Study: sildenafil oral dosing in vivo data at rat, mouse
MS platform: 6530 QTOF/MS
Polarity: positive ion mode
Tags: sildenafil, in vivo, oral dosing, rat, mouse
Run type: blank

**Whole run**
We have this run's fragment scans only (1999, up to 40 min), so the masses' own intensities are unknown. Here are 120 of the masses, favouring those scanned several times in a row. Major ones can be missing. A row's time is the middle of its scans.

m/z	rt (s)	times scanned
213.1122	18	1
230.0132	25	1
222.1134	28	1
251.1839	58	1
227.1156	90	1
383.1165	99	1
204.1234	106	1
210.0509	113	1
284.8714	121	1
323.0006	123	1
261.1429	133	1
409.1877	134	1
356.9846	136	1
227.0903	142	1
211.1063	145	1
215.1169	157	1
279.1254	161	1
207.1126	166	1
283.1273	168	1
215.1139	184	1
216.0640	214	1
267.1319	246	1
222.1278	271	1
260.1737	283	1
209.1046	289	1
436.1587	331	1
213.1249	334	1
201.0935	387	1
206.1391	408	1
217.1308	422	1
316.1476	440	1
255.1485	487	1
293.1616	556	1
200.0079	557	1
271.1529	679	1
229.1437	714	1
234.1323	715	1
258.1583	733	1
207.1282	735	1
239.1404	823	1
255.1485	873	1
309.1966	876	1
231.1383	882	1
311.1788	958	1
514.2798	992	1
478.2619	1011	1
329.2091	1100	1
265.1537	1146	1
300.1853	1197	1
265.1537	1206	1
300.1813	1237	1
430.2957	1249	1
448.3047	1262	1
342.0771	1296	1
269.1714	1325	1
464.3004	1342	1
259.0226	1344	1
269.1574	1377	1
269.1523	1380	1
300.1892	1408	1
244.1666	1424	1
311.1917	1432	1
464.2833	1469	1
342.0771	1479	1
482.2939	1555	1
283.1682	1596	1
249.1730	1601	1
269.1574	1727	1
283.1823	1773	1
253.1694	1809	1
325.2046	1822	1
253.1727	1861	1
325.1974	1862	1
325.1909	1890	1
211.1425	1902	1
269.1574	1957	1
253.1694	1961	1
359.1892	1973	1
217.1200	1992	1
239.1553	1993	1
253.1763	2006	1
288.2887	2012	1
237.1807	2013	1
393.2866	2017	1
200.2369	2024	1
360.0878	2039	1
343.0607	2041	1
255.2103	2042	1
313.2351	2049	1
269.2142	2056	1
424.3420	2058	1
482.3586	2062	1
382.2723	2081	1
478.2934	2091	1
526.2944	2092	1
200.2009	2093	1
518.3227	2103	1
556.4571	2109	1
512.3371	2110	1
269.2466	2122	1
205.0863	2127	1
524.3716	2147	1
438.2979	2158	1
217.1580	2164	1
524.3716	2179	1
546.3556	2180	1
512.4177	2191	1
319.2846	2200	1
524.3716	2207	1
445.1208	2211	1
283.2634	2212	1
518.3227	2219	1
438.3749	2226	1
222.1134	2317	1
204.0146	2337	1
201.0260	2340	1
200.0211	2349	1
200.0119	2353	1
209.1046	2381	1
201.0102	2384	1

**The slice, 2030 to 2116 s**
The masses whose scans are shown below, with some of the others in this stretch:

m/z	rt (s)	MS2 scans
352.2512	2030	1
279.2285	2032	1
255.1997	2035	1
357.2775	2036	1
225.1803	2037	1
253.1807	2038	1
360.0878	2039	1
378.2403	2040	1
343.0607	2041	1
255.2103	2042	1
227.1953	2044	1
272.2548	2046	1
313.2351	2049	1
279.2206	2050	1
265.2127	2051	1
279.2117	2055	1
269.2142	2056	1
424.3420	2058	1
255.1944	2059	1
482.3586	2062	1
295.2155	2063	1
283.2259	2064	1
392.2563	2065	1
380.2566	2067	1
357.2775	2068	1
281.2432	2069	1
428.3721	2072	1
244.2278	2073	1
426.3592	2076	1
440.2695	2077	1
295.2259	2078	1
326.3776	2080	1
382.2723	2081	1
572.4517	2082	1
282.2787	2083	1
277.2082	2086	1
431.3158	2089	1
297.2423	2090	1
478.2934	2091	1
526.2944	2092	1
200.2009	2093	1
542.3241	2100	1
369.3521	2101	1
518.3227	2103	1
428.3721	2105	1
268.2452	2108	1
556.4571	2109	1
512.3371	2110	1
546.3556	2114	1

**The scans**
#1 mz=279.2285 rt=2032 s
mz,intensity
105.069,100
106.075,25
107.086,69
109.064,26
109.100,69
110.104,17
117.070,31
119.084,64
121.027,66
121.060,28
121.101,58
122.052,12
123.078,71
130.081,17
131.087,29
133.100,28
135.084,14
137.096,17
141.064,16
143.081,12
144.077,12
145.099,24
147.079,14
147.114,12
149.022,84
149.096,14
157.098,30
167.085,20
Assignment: No annotation.

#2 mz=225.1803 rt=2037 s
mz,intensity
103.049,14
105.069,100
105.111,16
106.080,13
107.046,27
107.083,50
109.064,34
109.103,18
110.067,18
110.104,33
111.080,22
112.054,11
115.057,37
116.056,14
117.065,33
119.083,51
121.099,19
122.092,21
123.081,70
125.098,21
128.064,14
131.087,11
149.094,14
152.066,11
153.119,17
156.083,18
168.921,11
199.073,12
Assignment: No annotation.

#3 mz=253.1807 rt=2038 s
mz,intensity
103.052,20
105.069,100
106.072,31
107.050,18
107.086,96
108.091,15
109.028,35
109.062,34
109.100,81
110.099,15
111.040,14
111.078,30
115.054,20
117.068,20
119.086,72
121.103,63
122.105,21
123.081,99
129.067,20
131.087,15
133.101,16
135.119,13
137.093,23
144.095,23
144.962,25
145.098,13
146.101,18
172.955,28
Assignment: Fragments with one fitting formula: 133.101 C10H13+, 119.086 C9H11+, 107.086 C8H11+.

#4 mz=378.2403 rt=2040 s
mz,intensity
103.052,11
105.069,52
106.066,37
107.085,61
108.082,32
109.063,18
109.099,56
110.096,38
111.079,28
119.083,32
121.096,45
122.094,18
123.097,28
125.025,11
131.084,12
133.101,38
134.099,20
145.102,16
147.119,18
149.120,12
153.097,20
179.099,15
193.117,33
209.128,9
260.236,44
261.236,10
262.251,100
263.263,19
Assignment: Tentative composition C18H37NO5P+.

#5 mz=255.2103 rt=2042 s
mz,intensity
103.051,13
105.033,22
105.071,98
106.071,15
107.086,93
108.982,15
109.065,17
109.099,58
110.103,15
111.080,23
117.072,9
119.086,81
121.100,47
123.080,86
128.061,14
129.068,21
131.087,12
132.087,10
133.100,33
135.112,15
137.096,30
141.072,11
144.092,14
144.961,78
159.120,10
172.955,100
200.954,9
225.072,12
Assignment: Fragments with one fitting formula: 119.086 C9H11+.

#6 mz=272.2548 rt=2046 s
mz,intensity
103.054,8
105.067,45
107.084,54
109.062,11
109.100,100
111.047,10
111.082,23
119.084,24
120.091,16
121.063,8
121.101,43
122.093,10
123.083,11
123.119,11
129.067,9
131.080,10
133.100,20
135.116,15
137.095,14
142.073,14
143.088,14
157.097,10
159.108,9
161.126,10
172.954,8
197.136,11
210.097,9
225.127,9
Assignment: No confident match or formula.

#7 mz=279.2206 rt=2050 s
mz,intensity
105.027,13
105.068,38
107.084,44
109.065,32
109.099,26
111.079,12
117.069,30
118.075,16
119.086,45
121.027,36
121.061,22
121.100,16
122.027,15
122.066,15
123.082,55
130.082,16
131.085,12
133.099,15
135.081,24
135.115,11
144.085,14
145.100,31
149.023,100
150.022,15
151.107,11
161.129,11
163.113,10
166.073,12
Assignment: No confident match or formula.

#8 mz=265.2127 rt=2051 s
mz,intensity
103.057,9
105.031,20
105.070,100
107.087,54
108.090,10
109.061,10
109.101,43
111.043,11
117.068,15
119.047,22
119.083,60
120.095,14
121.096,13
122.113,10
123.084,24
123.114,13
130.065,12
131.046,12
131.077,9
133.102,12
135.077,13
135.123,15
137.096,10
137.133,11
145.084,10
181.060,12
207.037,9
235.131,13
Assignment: Unknown.

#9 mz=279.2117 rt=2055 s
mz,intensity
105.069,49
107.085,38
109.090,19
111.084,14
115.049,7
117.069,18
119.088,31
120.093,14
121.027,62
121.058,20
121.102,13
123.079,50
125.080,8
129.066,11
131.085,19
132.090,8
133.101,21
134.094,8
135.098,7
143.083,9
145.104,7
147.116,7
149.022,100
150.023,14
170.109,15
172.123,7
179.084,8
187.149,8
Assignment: Fragments with one fitting formula: 147.116 C11H15+, 133.101 C10H13+, 121.102 C9H13+, 107.085 C8H11+.

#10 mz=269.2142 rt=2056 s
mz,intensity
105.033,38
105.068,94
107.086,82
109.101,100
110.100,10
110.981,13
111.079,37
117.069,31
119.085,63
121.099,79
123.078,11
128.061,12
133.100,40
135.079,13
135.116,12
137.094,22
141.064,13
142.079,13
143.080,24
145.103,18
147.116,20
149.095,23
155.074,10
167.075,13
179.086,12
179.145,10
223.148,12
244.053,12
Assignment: No annotation.

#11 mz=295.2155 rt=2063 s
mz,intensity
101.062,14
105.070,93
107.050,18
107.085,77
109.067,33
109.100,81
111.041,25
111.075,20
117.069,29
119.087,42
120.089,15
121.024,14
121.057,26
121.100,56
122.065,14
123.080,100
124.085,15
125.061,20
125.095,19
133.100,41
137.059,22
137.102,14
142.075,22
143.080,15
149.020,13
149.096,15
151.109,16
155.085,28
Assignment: Fragments with one fitting formula: 155.085 C12H11+, 117.069 C9H9+, 107.085 C8H11+, 105.070 C8H9+.

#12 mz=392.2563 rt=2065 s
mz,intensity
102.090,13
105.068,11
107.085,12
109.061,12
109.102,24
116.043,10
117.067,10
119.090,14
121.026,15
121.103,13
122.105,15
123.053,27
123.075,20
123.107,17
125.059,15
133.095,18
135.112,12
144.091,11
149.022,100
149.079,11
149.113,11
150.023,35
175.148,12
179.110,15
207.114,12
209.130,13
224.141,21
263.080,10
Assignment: No annotation.

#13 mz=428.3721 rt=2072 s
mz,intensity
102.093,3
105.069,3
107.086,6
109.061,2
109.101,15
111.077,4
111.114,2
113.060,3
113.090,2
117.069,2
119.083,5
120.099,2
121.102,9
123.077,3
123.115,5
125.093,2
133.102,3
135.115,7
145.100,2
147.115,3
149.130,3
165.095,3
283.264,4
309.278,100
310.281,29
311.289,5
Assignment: Ion formula C25H50NO4+; adduct and structure open. Confidence 0.99.
Annotated peaks:
107.086 C8H11+
109.101 C8H13+
121.102 C9H13+
309.278 C20H37O2+ (loss of C5H13NO2)

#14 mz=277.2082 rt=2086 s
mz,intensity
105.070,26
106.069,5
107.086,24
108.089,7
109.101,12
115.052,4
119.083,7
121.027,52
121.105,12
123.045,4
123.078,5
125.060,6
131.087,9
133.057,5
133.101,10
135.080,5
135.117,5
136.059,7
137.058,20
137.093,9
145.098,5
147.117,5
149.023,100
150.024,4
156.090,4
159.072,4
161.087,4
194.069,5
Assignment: Unassigned.

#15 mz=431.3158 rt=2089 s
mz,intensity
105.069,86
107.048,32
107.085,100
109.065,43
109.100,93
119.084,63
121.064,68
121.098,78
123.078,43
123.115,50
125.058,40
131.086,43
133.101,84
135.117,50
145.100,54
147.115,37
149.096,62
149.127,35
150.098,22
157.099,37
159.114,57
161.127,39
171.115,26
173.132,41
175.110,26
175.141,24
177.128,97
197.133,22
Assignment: Ion formula C27H43O4+; adduct and structure open. Confidence 0.99.
Annotated peaks:
105.069 C8H9+
107.085 C8H11+
109.065 C7H9O+
109.100 C8H13+
121.064 C8H9O+
131.086 C10H11+
133.101 C10H13+
135.117 C10H15+
145.100 C11H13+
149.096 C10H13O+
173.132 C13H17+
177.128 C12H17O+
197.133 C15H17+

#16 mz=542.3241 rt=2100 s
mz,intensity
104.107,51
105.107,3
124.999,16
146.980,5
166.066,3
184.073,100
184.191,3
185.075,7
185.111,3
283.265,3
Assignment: Likely the lipid LPC 20:5 (C28H48NO7P, [M+H]+). Confidence 0.82.
Annotated peaks:
104.107 C5H14NO+
184.073 C5H15NO4P+

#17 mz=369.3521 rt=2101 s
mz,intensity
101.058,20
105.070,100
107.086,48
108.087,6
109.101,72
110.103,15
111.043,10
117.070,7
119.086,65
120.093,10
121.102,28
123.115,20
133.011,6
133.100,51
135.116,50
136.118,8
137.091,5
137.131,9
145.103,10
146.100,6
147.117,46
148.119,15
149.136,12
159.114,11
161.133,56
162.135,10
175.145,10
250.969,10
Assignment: Ion formula C27H45+; adduct and structure open. Confidence 1.00.
Annotated peaks:
105.070 C8H9+
107.086 C8H11+
109.101 C8H13+
117.070 C9H9+
119.086 C9H11+
133.100 C10H13+
135.116 C10H15+
147.117 C11H15+
161.133 C12H17+

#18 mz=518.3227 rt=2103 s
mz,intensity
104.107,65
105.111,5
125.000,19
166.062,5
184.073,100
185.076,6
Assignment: LPC 18:3, C26H48NO7P, [M+H]+; lysophosphatidylcholine by its class-specific fragments.
Annotated peaks:
104.107 C5H14NO+
125.000 C2H6O4P+
166.062 C5H13NO3P+
184.073 C5H15NO4P+

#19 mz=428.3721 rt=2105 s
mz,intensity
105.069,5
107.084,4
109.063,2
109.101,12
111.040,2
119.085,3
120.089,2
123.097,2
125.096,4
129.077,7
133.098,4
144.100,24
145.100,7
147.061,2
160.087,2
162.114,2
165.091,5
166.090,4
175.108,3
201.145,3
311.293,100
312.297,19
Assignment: Fragments with one fitting formula: 109.101 C8H13+, 105.069 C8H9+.

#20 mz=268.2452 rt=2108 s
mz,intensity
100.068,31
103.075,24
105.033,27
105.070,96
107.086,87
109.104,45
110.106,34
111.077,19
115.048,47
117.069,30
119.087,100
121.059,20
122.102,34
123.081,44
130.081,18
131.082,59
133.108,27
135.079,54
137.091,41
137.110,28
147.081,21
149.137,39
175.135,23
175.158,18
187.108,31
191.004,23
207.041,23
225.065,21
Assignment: No confident match or formula.

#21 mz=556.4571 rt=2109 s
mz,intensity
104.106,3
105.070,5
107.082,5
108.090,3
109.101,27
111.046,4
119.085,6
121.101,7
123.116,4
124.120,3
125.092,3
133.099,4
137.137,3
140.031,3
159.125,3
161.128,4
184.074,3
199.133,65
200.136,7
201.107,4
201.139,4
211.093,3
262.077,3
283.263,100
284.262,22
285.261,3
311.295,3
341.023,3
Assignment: Candidate ion formulas, none certain: C32H62NO6+, score 0.72. Under C32H62NO6+: fragment formulas: 283.263 C18H35O2+, 199.133 C11H19O3+, 121.101 C9H13+, 119.085 C9H11+, 109.101 C8H13+, 105.070 C8H9+.

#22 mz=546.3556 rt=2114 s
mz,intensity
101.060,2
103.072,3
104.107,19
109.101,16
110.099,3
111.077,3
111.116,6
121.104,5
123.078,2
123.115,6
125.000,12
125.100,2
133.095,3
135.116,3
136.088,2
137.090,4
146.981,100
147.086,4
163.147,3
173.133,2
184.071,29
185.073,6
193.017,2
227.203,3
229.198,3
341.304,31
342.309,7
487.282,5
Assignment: Likely the lipid LPC 18:0 (C26H54NO7P, [M+Na]+). Confidence 0.72.
Annotated peaks:
104.107 C5H14NO+
109.101 C8H13+
146.981 C2H5NaO4P+
341.304 C21H41O3+

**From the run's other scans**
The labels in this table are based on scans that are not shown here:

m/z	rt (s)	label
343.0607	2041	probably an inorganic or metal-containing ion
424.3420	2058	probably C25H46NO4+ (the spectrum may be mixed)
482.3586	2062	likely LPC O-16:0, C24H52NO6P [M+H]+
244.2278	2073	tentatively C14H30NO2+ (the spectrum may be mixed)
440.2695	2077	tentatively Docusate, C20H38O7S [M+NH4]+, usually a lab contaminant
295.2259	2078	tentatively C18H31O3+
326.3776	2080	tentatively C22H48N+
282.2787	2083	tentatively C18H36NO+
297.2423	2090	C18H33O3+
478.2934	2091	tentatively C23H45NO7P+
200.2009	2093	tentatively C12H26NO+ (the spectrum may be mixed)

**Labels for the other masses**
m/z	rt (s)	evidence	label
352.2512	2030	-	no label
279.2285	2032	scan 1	no label
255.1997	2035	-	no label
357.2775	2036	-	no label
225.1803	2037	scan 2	no label
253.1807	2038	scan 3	no label
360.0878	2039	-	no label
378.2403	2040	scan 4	tentatively C18H37NO5P+
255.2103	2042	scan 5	no label
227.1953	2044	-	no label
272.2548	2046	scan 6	no label
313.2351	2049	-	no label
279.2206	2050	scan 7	no label
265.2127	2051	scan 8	no label
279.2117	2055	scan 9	no label
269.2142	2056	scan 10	no label
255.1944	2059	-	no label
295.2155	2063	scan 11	no label
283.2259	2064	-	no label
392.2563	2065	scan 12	no label
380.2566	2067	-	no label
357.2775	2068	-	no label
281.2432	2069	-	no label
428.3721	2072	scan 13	C25H50NO4+
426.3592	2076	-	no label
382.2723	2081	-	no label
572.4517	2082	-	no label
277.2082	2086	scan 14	no label
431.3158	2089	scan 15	C27H43O4+
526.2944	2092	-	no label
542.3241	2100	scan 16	likely LPC 20:5, C28H48NO7P [M+H]+
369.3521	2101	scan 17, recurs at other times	C27H45+ (perhaps background, or a peak's tail)
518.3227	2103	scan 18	LPC 18:3, C26H48NO7P [M+H]+
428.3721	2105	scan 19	no label
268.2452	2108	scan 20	no label
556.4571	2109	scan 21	no label
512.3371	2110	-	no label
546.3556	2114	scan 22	likely LPC 18:0, C26H54NO7P [M+Na]+